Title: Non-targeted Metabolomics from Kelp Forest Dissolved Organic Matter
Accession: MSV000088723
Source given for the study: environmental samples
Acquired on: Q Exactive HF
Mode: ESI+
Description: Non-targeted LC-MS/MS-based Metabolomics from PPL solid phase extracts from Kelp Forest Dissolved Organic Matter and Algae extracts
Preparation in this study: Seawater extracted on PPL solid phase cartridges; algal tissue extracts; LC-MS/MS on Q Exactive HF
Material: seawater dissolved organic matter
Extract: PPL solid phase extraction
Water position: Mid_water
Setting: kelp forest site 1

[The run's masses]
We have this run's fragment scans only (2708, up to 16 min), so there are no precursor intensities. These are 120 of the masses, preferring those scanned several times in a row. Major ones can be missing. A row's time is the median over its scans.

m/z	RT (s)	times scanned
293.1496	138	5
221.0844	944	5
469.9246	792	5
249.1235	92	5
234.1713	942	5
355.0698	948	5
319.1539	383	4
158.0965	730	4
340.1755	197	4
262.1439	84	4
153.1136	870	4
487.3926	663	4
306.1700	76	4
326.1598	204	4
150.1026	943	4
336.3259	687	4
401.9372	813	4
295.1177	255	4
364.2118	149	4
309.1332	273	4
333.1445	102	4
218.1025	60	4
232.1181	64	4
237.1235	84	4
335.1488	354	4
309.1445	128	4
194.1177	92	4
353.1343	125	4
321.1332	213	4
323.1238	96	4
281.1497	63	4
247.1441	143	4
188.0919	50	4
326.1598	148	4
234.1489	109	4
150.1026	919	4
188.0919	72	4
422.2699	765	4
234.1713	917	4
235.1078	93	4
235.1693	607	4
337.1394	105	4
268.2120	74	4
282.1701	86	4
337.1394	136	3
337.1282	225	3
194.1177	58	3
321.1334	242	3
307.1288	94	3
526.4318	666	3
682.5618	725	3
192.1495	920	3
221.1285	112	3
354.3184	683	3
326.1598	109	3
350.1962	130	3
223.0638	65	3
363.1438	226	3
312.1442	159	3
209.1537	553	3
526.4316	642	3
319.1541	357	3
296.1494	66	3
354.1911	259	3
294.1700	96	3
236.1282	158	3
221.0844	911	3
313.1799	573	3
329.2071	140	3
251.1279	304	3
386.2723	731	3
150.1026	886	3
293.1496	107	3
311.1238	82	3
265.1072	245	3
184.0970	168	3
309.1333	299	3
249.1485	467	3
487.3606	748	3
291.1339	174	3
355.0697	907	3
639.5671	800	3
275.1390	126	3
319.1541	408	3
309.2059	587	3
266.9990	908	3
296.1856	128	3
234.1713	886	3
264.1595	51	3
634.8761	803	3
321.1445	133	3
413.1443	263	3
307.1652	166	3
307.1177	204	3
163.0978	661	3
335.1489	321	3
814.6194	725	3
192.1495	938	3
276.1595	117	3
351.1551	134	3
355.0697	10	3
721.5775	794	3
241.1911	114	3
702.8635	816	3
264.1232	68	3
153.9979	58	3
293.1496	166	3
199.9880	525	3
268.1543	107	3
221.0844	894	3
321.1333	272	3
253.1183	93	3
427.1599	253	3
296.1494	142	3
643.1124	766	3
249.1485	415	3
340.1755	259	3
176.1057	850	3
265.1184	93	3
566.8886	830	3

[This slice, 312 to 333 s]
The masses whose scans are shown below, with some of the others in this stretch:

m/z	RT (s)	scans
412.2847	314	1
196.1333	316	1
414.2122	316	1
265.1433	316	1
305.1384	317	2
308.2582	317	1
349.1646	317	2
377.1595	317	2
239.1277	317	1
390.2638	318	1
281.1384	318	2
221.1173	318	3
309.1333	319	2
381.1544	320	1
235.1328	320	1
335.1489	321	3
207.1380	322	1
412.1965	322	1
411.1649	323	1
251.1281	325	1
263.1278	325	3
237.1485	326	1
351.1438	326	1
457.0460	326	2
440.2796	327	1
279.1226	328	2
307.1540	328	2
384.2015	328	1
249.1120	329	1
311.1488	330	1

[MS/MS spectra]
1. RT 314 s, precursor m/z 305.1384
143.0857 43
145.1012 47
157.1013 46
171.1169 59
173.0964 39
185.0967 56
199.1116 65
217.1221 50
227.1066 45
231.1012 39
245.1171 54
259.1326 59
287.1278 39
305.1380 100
The ion is C17H21O5+. Confidence 1.00.
Fragment ions: 143.0857: C11H11+ loss of C6H10O5 | 145.1012: C11H13+ loss of C6H8O5 | 157.1013: C12H13+ loss of C5H8O5 | 171.1169: C13H15+ loss of C4H6O5 | 173.0964: C12H13O+ loss of C5H8O4 | 185.0967: C13H13O+ loss of C4H8O4 | 199.1116: C14H15O+ loss of C3H6O4 | 217.1221: C14H17O2+ loss of C3H4O3 | 227.1066: C15H15O2+ loss of C2H6O3 | 231.1012: C14H15O3+ loss of C3H6O2 | 245.1171: C15H17O3+ loss of C2H4O2 | 259.1326: C16H19O3+ loss of CH2O2 | 287.1278: C17H19O4+ loss of H2O | 305.1380: precursor

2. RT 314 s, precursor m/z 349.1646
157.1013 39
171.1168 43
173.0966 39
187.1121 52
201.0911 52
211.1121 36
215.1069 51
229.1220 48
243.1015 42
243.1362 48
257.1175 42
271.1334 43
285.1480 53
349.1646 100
Likely formula C19H24O6 ([M+H]+, ion C19H25O6+). Confidence 0.84.
Fragment ions: 157.1013: C12H13+ loss of C7H12O6 | 171.1168: C13H15+ loss of C6H10O6 | 173.0966: C12H13O+ loss of C7H12O5 | 187.1121: C13H15O+ loss of C6H10O5 | 201.0911: C13H13O2+ loss of C6H12O4 | 211.1121: C15H15O+ loss of C4H10O5 | 215.1069: C14H15O2+ loss of C5H10O4 | 229.1220: C15H17O2+ loss of C4H8O4 | 243.1015: C15H15O3+ loss of C4H10O3 | 257.1175: C16H17O3+ loss of C3H8O3 | 271.1334: C17H19O3+ loss of C2H6O3 | 349.1646: precursor

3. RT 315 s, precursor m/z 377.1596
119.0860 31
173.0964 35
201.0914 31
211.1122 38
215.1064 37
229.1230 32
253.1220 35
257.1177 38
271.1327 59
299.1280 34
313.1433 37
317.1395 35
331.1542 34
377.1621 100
Likely formula C20H24O7 ([M+H]+, ion C20H25O7+). Confidence 0.87.
Fragment ions: 119.0860: C9H11+ | 173.0964: C12H13O+ | 201.0914: C13H13O2+ loss of C7H12O5 | 211.1122: C15H15O+ loss of C5H10O6 | 215.1064: C14H15O2+ loss of C6H10O5 | 229.1230: C15H17O2+ loss of C5H8O5 | 253.1220: C17H17O2+ loss of C3H8O5 | 257.1177: C16H17O3+ loss of C4H8O4 | 271.1327: C17H19O3+ loss of C3H6O4 | 299.1280: C18H19O4+ loss of C2H6O3 | 313.1433: C19H21O4+ loss of CH2O2 + H2O | 317.1395: C18H21O5+ loss of C2H4O2 | 331.1542: C19H23O5+ loss of CH2O2 | 377.1621: precursor

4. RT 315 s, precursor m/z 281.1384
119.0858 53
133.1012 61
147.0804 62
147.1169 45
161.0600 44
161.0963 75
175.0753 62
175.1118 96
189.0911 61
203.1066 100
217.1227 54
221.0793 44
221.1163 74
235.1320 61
Likely formula C15H20O5 ([M+H]+, ion C15H21O5+). Confidence 0.83.
Fragment ions: 119.0858: C9H11+ loss of C6H10O5 | 133.1012: C10H13+ loss of C5H8O5 | 147.0804: C10H11O+ loss of C5H10O4 | 147.1169: C11H15+ loss of C4H6O5 | 161.0600: C10H9O2+ loss of C5H12O3 | 161.0963: C11H13O+ loss of C4H8O4 | 175.0753: C11H11O2+ loss of C4H10O3 | 175.1118: C12H15O+ loss of C3H6O4 | 189.0911: C12H13O2+ loss of C3H8O3 | 203.1066: C13H15O2+ loss of C2H6O3 | 217.1227: C14H17O2+ loss of CH2O2 + H2O

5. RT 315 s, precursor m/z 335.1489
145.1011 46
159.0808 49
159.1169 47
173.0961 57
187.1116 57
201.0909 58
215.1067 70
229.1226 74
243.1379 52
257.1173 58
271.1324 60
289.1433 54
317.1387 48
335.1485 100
The ion is C18H23O6+. Confidence 1.00.
Fragment ions: 145.1011: C11H13+ loss of C7H10O6 | 159.0808: C11H11O+ loss of C7H12O5 | 159.1169: C12H15+ loss of C6H8O6 | 173.0961: C12H13O+ loss of C6H10O5 | 187.1116: C13H15O+ loss of C5H8O5 | 201.0909: C13H13O2+ loss of C5H10O4 | 215.1067: C14H15O2+ loss of C4H8O4 | 229.1226: C15H17O2+ loss of C3H6O4 | 243.1379: C16H19O2+ loss of C2H4O4 | 257.1173: C16H17O3+ loss of C2H6O3 | 289.1433: C17H21O4+ loss of CH2O2 | 317.1387: C18H21O5+ loss of H2O | 335.1485: precursor

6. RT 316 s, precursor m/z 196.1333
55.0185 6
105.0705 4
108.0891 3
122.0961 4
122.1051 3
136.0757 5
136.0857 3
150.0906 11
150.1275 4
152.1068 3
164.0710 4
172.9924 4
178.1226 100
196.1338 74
The ion is C11H18NO2+. Confidence 1.00.
Fragment ions: 55.0185: C3H3O+ loss of C8H15NO | 105.0705: C8H9+ loss of C3H9NO2 | 136.0757: C8H10NO+ loss of C3H8O | 178.1226: C11H16NO+ loss of H2O | 196.1338: precursor

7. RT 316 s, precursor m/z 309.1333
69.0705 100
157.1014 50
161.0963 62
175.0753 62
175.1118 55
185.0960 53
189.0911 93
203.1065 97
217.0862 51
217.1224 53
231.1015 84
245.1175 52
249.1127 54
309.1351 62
Likely formula C16H20O6 ([M+H]+, ion C16H21O6+). Confidence 0.84.
Fragment ions: 69.0705: C5H9+ | 157.1014: C12H13+ loss of C4H8O6 | 161.0963: C11H13O+ loss of C5H8O5 | 175.0753: C11H11O2+ loss of C5H10O4 | 175.1118: C12H15O+ loss of C4H6O5 | 185.0960: C13H13O+ loss of C3H8O5 | 189.0911: C12H13O2+ loss of C4H8O4 | 203.1065: C13H15O2+ loss of C3H6O4 | 217.0862: C13H13O3+ loss of C3H8O3 | 217.1224: C14H17O2+ loss of C2H4O4 | 231.1015: C14H15O3+ loss of C2H6O3 | 245.1175: C15H17O3+ loss of CH2O2 + H2O | 249.1127: C14H17O4+ loss of C2H4O2 | 309.1351: precursor

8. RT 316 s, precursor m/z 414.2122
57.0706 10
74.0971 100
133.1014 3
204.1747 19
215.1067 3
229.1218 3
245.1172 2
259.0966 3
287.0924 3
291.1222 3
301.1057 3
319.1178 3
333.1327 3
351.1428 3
Ranked ion formulas (unconfirmed): C20H32NO8+ 0.54. Under C20H32NO8+: fragment formulas: 204.1747 C14H22N+, 57.0706 C4H9+. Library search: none.

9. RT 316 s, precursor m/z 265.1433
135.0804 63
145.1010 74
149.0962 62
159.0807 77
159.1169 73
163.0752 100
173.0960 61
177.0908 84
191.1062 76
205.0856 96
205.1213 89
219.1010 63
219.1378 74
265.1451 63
Likely formula C15H20O4 ([M+H]+, ion C15H21O4+). Confidence 0.85.
Fragment ions: 135.0804: C9H11O+ loss of C6H10O3 | 145.1010: C11H13+ loss of C4H8O4 | 149.0962: C10H13O+ loss of C5H8O3 | 159.0807: C11H11O+ loss of C4H10O3 | 159.1169: C12H15+ loss of C3H6O4 | 163.0752: C10H11O2+ loss of C5H10O2 | 173.0960: C12H13O+ loss of C3H8O3 | 177.0908: C11H13O2+ loss of C4H8O2 | 191.1062: C12H15O2+ loss of C3H6O2 | 205.0856: C12H13O3+ loss of C3H8O | 219.1378: C14H19O2+ loss of CH2O2 | 265.1451: precursor

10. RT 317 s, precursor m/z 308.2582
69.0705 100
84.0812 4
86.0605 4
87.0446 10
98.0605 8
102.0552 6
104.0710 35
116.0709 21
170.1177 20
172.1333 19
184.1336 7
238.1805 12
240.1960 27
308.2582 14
The ion is C19H34NO2+. Confidence 1.00.
Fragment ions: 69.0705: C5H9+ | 87.0446: C4H7O2+ | 98.0605: C5H8NO+ | 102.0552: C4H8NO2+ | 104.0710: C4H10NO2+ | 116.0709: C5H10NO2+ loss of C14H24 | 170.1177: C9H16NO2+ loss of C10H18 | 172.1333: C9H18NO2+ loss of C10H16 | 184.1336: C10H18NO2+ loss of C9H16 | 238.1805: C14H24NO2+ loss of C5H10 | 240.1960: C14H26NO2+ loss of C5H8 | 308.2582: precursor

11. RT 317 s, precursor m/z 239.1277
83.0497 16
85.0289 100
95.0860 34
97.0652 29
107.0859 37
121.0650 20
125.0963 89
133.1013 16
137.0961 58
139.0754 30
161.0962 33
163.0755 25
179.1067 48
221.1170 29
Likely formula C13H18O4 ([M+H]+, ion C13H19O4+). Confidence 0.96.
Fragment ions: 83.0497: C5H7O+ loss of C8H12O3 | 85.0289: C4H5O2+ loss of C9H14O2 | 95.0860: C7H11+ loss of C6H8O4 | 97.0652: C6H9O+ loss of C7H10O3 | 107.0859: C8H11+ loss of C5H8O4 | 121.0650: C8H9O+ loss of C5H10O3 | 125.0963: C8H13O+ loss of C5H6O3 | 133.1013: C10H13+ loss of C3H6O4 | 137.0961: C9H13O+ loss of C4H6O3 | 139.0754: C8H11O2+ loss of C5H8O2 | 161.0962: C11H13O+ loss of C2H6O3 | 163.0755: C10H11O2+ loss of C3H8O2 | 179.1067: C11H15O2+ loss of C2H4O2 | 221.1170: C13H17O3+ loss of H2O

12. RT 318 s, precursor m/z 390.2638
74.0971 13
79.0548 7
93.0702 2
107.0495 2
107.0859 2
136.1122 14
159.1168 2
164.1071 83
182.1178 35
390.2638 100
The ion is C23H36NO4+. Confidence 0.98.
Fragment ions: 74.0971: C4H12N+ | 79.0548: C6H7+ | 136.1122: C9H14N+ | 164.1071: C10H14NO+ | 182.1178: C10H16NO2+ | 390.2638: precursor

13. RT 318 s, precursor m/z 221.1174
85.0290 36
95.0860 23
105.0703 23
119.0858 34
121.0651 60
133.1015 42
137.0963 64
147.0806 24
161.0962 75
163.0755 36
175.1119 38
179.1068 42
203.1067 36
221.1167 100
The ion is C13H17O3+. Confidence 1.00.
Fragment ions: 85.0290: C4H5O2+ loss of C9H12O | 95.0860: C7H11+ loss of C6H6O3 | 105.0703: C8H9+ loss of C5H8O3 | 119.0858: C9H11+ loss of C4H6O3 | 121.0651: C8H9O+ loss of C5H8O2 | 133.1015: C10H13+ loss of C3H4O3 | 137.0963: C9H13O+ loss of C4H4O2 | 147.0806: C10H11O+ loss of C3H6O2 | 161.0962: C11H13O+ loss of C2H4O2 | 163.0755: C10H11O2+ loss of C3H6O | 175.1119: C12H15O+ loss of CH2O2 | 179.1068: C11H15O2+ loss of C2H2O | 203.1067: C13H15O2+ loss of H2O | 221.1167: precursor

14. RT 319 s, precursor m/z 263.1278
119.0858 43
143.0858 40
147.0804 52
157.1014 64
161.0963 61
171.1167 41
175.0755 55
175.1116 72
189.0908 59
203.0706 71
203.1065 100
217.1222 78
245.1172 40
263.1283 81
The ion is C15H19O4+. Confidence 1.00.
Fragment ions: 119.0858: C9H11+ loss of C6H8O4 | 143.0858: C11H11+ loss of C4H8O4 | 147.0804: C10H11O+ loss of C5H8O3 | 157.1014: C12H13+ loss of C3H6O4 | 161.0963: C11H13O+ loss of C4H6O3 | 171.1167: C13H15+ loss of C2H4O4 | 175.0755: C11H11O2+ loss of C4H8O2 | 175.1116: C12H15O+ loss of C3H4O3 | 189.0908: C12H13O2+ loss of C3H6O2 | 203.0706: C12H11O3+ loss of C3H8O | 203.1065: C13H15O2+ loss of C2H4O2 | 217.1222: C14H17O2+ loss of CH2O2 | 245.1172: C15H17O3+ loss of H2O | 263.1283: precursor

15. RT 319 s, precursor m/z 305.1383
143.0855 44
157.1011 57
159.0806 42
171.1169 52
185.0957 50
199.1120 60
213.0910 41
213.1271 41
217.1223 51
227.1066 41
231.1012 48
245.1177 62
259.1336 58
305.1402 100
The ion is C17H21O5+. Confidence 1.00.
Fragment ions: 143.0855: C11H11+ loss of C6H10O5 | 157.1011: C12H13+ loss of C5H8O5 | 159.0806: C11H11O+ loss of C6H10O4 | 171.1169: C13H15+ loss of C4H6O5 | 185.0957: C13H13O+ loss of C4H8O4 | 199.1120: C14H15O+ loss of C3H6O4 | 213.0910: C14H13O2+ loss of C3H8O3 | 213.1271: C15H17O+ loss of C2H4O4 | 217.1223: C14H17O2+ loss of C3H4O3 | 227.1066: C15H15O2+ loss of C2H6O3 | 231.1012: C14H15O3+ loss of C3H6O2 | 245.1177: C15H17O3+ loss of C2H4O2 | 259.1336: C16H19O3+ loss of CH2O2 | 305.1402: precursor

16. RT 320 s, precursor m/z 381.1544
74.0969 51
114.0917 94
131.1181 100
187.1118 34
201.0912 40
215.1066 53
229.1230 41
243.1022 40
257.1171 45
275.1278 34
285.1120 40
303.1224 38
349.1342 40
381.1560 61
Likely formula C19H24O8 ([M+H]+, ion C19H25O8+). Confidence 0.84.
Fragment ions: 187.1118: C13H15O+ loss of C6H10O7 | 201.0912: C13H13O2+ loss of C6H12O6 | 215.1066: C14H15O2+ loss of C5H10O6 | 229.1230: C15H17O2+ loss of C4H8O6 | 243.1022: C15H15O3+ loss of C4H10O5 | 257.1171: C16H17O3+ loss of C3H8O5 | 275.1278: C16H19O4+ loss of C3H6O4 | 285.1120: C17H17O4+ | 303.1224: C17H19O5+ loss of C2H6O3 | 381.1560: precursor

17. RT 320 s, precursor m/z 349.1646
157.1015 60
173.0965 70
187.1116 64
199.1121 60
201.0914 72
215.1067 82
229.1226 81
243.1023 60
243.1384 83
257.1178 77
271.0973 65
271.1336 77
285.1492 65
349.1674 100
Likely formula C19H24O6 ([M+H]+, ion C19H25O6+). Confidence 0.84.
Fragment ions: 157.1015: C12H13+ loss of C7H12O6 | 173.0965: C12H13O+ loss of C7H12O5 | 187.1116: C13H15O+ loss of C6H10O5 | 199.1121: C14H15O+ loss of C5H10O5 | 201.0914: C13H13O2+ loss of C6H12O4 | 215.1067: C14H15O2+ loss of C5H10O4 | 229.1226: C15H17O2+ loss of C4H8O4 | 243.1023: C15H15O3+ loss of C4H10O3 | 243.1384: C16H19O2+ loss of C3H6O4 | 257.1178: C16H17O3+ loss of C3H8O3 | 271.0973: C16H15O4+ | 271.1336: C17H19O3+ loss of C2H6O3 | 285.1492: C18H21O3+ loss of CH2O2 + H2O | 349.1674: precursor

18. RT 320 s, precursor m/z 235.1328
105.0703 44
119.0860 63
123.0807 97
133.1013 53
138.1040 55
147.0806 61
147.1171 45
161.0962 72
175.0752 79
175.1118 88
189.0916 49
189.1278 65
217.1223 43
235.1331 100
The ion is C14H19O3+. Confidence 1.00.
Fragment ions: 105.0703: C8H9+ loss of C6H10O3 | 119.0860: C9H11+ loss of C5H8O3 | 123.0807: C8H11O+ loss of C6H8O2 | 133.1013: C10H13+ loss of C4H6O3 | 147.0806: C10H11O+ loss of C4H8O2 | 147.1171: C11H15+ loss of C3H4O3 | 161.0962: C11H13O+ loss of C3H6O2 | 175.0752: C11H11O2+ loss of C3H8O | 175.1118: C12H15O+ loss of C2H4O2 | 189.0916: C12H13O2+ loss of C2H6O | 189.1278: C13H17O+ loss of CH2O2 | 217.1223: C14H17O2+ loss of H2O | 235.1331: precursor

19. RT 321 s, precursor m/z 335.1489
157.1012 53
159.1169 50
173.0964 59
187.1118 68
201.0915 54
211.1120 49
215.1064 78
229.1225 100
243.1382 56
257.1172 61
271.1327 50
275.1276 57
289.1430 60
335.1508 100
Likely formula C18H22O6 ([M+H]+, ion C18H23O6+). Confidence 0.76.
Fragment ions: 157.1012: C12H13+ loss of C6H10O6 | 159.1169: C12H15+ loss of C6H8O6 | 173.0964: C12H13O+ loss of C6H10O5 | 187.1118: C13H15O+ loss of C5H8O5 | 201.0915: C13H13O2+ loss of C5H10O4 | 211.1120: C15H15O+ loss of C3H8O5 | 215.1064: C14H15O2+ loss of C4H8O4 | 229.1225: C15H17O2+ loss of C3H6O4 | 243.1382: C16H19O2+ loss of C2H4O4 | 257.1172: C16H17O3+ loss of C2H6O3 | 271.1327: C17H19O3+ loss of CH2O2 + H2O | 275.1276: C16H19O4+ loss of C2H4O2 | 335.1508: precursor

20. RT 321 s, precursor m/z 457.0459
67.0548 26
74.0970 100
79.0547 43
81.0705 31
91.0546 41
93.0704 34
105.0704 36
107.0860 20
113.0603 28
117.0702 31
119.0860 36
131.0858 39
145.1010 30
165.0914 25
Small ions: 165.0914 C10H13O2+, 145.1010 C11H13+, 131.0858 C10H11+, 119.0860 C9H11+, 117.0702 C9H9+, 113.0603 C6H9O2+, 107.0860 C8H11+, 105.0704 C8H9+, 93.0704 C7H9+, 91.0546 C7H7+, 81.0705 C6H9+, 79.0547 C6H7+, 74.0970 C4H12N+, 67.0548 C5H7+. Commonly read as 91.0546 (benzyl or tropylium), though other structures fit. No formula scored well. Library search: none.

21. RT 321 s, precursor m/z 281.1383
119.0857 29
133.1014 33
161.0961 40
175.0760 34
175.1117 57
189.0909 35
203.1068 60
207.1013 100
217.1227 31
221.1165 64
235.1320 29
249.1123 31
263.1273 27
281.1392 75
Likely formula C15H20O5 ([M+H]+, ion C15H21O5+). Confidence 0.87.
Fragment ions: 119.0857: C9H11+ loss of C6H10O5 | 133.1014: C10H13+ loss of C5H8O5 | 161.0961: C11H13O+ loss of C4H8O4 | 175.0760: C11H11O2+ loss of C4H10O3 | 175.1117: C12H15O+ loss of C3H6O4 | 189.0909: C12H13O2+ loss of C3H8O3 | 203.1068: C13H15O2+ loss of C2H6O3 | 207.1013: C12H15O3+ loss of C3H6O2 | 217.1227: C14H17O2+ loss of CH2O2 + H2O | 249.1123: C14H17O4+ loss of CH4O | 263.1273: C15H19O4+ loss of H2O | 281.1392: precursor

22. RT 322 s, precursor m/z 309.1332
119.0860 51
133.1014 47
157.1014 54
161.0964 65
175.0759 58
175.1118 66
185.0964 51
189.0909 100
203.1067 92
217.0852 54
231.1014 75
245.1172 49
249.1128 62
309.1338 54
Likely formula C16H20O6 ([M+H]+, ion C16H21O6+). Confidence 0.84.
Fragment ions: 119.0860: C9H11+ loss of C7H10O6 | 133.1014: C10H13+ loss of C6H8O6 | 157.1014: C12H13+ loss of C4H8O6 | 161.0964: C11H13O+ loss of C5H8O5 | 175.0759: C11H11O2+ loss of C5H10O4 | 175.1118: C12H15O+ loss of C4H6O5 | 185.0964: C13H13O+ loss of C3H8O5 | 189.0909: C12H13O2+ loss of C4H8O4 | 203.1067: C13H15O2+ loss of C3H6O4 | 231.1014: C14H15O3+ loss of C2H6O3 | 245.1172: C15H17O3+ loss of CH2O2 + H2O | 249.1128: C14H17O4+ loss of C2H4O2 | 309.1338: precursor

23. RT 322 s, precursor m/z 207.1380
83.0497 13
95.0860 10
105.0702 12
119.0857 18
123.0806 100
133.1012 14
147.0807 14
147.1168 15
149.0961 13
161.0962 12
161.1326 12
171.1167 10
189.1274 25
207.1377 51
The ion is C13H19O2+. Confidence 1.00.
Fragment ions: 83.0497: C5H7O+ loss of C8H12O | 95.0860: C7H11+ loss of C6H8O2 | 105.0702: C8H9+ loss of C5H10O2 | 119.0857: C9H11+ loss of C4H8O2 | 123.0806: C8H11O+ loss of C5H8O | 133.1012: C10H13+ loss of C3H6O2 | 147.0807: C10H11O+ loss of C3H8O | 147.1168: C11H15+ loss of C2H4O2 | 149.0961: C10H13O+ loss of C3H6O | 161.0962: C11H13O+ loss of C2H6O | 161.1326: C12H17+ loss of CH2O2 | 171.1167: C13H15+ loss of 2 H2O | 189.1274: C13H17O+ loss of H2O | 207.1377: precursor

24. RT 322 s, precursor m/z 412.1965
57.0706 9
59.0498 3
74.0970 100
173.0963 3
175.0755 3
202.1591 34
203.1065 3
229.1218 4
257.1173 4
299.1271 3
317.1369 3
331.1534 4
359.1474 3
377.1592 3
The ion is C20H30NO8+. Confidence 0.98.
Fragment ions: 57.0706: C4H9+ | 202.1591: C14H20N+ | 229.1218: C15H17O2+ loss of C5H13NO6

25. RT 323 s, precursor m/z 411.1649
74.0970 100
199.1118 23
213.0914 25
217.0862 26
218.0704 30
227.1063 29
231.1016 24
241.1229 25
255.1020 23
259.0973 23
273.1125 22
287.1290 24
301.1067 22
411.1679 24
Tentative composition C20H27O9+. Confidence 0.59.
Fragment ions: 199.1118: C14H15O+ | 213.0914: C14H13O2+ loss of C6H14O7 | 217.0862: C13H13O3+ loss of C7H14O6 | 227.1063: C15H15O2+ loss of C5H12O7 | 231.1016: C14H15O3+ loss of C6H12O6 | 241.1229: C16H17O2+ loss of C4H10O7 | 259.0973: C15H15O4+ loss of C5H12O5 | 273.1125: C16H17O4+ loss of C4H10O5 | 287.1290: C17H19O4+ loss of C3H8O5 | 301.1067: C17H17O5+ | 411.1679: precursor

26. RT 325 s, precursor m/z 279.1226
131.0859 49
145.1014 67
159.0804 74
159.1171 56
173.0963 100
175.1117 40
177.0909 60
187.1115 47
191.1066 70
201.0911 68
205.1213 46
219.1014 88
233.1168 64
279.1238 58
The ion is C15H19O5+. Confidence 1.00.
Fragment ions: 131.0859: C10H11+ loss of C5H8O5 | 145.1014: C11H13+ loss of C4H6O5 | 159.0804: C11H11O+ loss of C4H8O4 | 159.1171: C12H15+ loss of C3H4O5 | 173.0963: C12H13O+ loss of C3H6O4 | 175.1117: C12H15O+ loss of C3H4O4 | 177.0909: C11H13O2+ loss of C4H6O3 | 187.1115: C13H15O+ loss of C2H4O4 | 191.1066: C12H15O2+ loss of C3H4O3 | 201.0911: C13H13O2+ loss of C2H6O3 | 219.1014: C13H15O3+ loss of C2H4O2 | 233.1168: C14H17O3+ loss of CH2O2 | 279.1238: precursor

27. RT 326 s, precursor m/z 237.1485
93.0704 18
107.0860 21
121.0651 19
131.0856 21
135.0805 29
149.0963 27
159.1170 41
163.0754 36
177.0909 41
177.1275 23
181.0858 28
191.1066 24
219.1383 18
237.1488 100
Likely formula C14H20O3 ([M+H]+, ion C14H21O3+). Confidence 0.88.
Fragment ions: 93.0704: C7H9+ loss of C7H12O3 | 107.0860: C8H11+ loss of C6H10O3 | 121.0651: C8H9O+ loss of C6H12O2 | 131.0856: C10H11+ loss of C4H10O3 | 135.0805: C9H11O+ loss of C5H10O2 | 149.0963: C10H13O+ loss of C4H8O2 | 159.1170: C12H15+ loss of C2H6O3 | 163.0754: C10H11O2+ loss of C4H10O | 177.0909: C11H13O2+ loss of C3H8O | 177.1275: C12H17O+ loss of C2H4O2 | 181.0858: C10H13O3+ loss of C4H8 | 191.1066: C12H15O2+ loss of C2H6O | 219.1383: C14H19O2+ loss of H2O | 237.1488: precursor

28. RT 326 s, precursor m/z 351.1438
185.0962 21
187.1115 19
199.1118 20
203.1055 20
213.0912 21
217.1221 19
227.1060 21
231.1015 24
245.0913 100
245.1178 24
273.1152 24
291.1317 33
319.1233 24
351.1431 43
Likely formula C18H22O7 ([M+H]+, ion C18H23O7+). Confidence 0.91.
Fragment ions: 185.0962: C13H13O+ loss of C5H10O6 | 187.1115: C13H15O+ loss of C5H8O6 | 199.1118: C14H15O+ loss of C4H8O6 | 213.0912: C14H13O2+ loss of C4H10O5 | 217.1221: C14H17O2+ loss of C4H6O5 | 231.1015: C14H15O3+ loss of C4H8O4 | 245.1178: C15H17O3+ loss of C3H6O4 | 351.1431: precursor

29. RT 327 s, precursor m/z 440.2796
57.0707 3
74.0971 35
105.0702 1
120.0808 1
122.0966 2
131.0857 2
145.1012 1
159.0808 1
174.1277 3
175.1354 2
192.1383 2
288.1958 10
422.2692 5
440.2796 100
The ion is C27H38NO4+. Confidence 0.97.
Fragment ions: 57.0707: C4H9+ | 74.0971: C4H12N+ | 122.0966: C8H12N+ | 131.0857: C10H11+ | 174.1277: C12H16N+ | 192.1383: C12H18NO+ | 288.1958: C18H26NO2+ loss of C9H12O2 | 422.2692: C27H36NO3+ loss of H2O | 440.2796: precursor

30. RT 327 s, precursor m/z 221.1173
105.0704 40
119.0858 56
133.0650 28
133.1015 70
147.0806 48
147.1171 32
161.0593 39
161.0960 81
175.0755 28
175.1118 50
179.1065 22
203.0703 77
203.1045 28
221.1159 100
Losses from the precursor: CH2O2 to 175.1118, C2H6O to 175.0755, C2H4O2 to 161.0960, C2H2O3 to 147.1171. Small ions: 161.0960 C11H13O+, 147.1171 C11H15+, 133.1015 C10H13+, 119.0858 C9H11+, 105.0704 C8H9+. No formula scored well. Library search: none.

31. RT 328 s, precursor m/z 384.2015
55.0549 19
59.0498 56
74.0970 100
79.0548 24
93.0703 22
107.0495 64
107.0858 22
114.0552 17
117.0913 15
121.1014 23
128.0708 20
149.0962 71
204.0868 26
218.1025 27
The ion is C19H30NO7+. Confidence 0.97.
Fragment ions: 55.0549: C4H7+ | 59.0498: C3H7O+ | 74.0970: C4H12N+ | 79.0548: C6H7+ | 93.0703: C7H9+ | 107.0495: C7H7O+ | 107.0858: C8H11+ | 114.0552: C5H8NO2+ | 117.0913: C6H13O2+ | 121.1014: C9H13+ | 128.0708: C6H10NO2+ | 149.0962: C10H13O+ | 204.0868: C8H14NO5+ loss of C11H16O2 | 218.1025: C9H16NO5+ loss of C10H14O2

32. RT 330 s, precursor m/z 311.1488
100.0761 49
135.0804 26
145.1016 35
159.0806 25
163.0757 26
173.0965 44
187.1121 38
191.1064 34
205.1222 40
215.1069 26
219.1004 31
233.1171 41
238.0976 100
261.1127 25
Likely formula C16H22O6 ([M+H]+, ion C16H23O6+). A better scan would help confirm this. Confidence 0.88.
Fragment ions: 135.0804: C9H11O+ loss of C7H12O5 | 145.1016: C11H13+ loss of C5H10O6 | 159.0806: C11H11O+ loss of C5H12O5 | 163.0757: C10H11O2+ loss of C6H12O4 | 173.0965: C12H13O+ loss of C4H10O5 | 187.1121: C13H15O+ loss of C3H8O5 | 191.1064: C12H15O2+ loss of C4H8O4 | 205.1222: C13H17O2+ loss of C3H6O4 | 215.1069: C14H15O2+ | 233.1171: C14H17O3+ loss of C2H6O3 | 261.1127: C15H17O4+

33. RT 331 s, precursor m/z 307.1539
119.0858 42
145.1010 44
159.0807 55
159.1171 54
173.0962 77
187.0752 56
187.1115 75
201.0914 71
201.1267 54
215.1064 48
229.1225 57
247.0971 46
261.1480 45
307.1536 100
Likely formula C17H22O5 ([M+H]+, ion C17H23O5+). Confidence 0.77.
Fragment ions: 119.0858: C9H11+ loss of C8H12O5 | 145.1010: C11H13+ loss of C6H10O5 | 159.0807: C11H11O+ loss of C6H12O4 | 159.1171: C12H15+ loss of C5H8O5 | 173.0962: C12H13O+ loss of C5H10O4 | 187.0752: C12H11O2+ loss of C5H12O3 | 187.1115: C13H15O+ loss of C4H8O4 | 201.0914: C13H13O2+ loss of C4H10O3 | 215.1064: C14H15O2+ loss of C3H8O3 | 229.1225: C15H17O2+ loss of C2H6O3 | 247.0971: C14H15O4+ loss of C3H8O | 307.1536: precursor

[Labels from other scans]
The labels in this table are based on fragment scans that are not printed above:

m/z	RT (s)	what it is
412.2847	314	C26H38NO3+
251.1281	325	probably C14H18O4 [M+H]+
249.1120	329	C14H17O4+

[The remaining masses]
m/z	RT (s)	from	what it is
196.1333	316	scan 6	C11H18NO2+
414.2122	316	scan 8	unassigned
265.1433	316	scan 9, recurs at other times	probably C15H20O4 [M+H]+ (perhaps background, or a peak's tail)
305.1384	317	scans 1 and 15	C17H21O5+
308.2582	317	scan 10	C19H34NO2+
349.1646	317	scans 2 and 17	probably C19H24O6 [M+H]+
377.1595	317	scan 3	probably C20H24O7 [M+H]+
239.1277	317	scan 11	probably C13H18O4 [M+H]+
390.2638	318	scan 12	C23H36NO4+
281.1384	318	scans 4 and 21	probably C15H20O5 [M+H]+
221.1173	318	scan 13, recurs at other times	C13H17O3+ (perhaps background, or a peak's tail)
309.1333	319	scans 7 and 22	probably C16H20O6 [M+H]+
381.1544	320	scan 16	probably C19H24O8 [M+H]+
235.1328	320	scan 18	C14H19O3+
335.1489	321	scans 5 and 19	probably C18H22O6 [M+H]+
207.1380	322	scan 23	C13H19O2+
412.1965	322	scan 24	C20H30NO8+
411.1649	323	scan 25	tentatively C20H27O9+
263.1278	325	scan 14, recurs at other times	C15H19O4+ (perhaps background, or a peak's tail)
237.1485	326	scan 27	probably C14H20O3 [M+H]+
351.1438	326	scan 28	probably C18H22O7 [M+H]+
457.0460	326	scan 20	unassigned
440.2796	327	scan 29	C27H38NO4+
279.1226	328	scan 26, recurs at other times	C15H19O5+ (perhaps background, or a peak's tail)
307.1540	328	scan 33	probably C17H22O5 [M+H]+
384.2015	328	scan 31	C19H30NO7+
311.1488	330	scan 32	probably C16H22O6 [M+H]+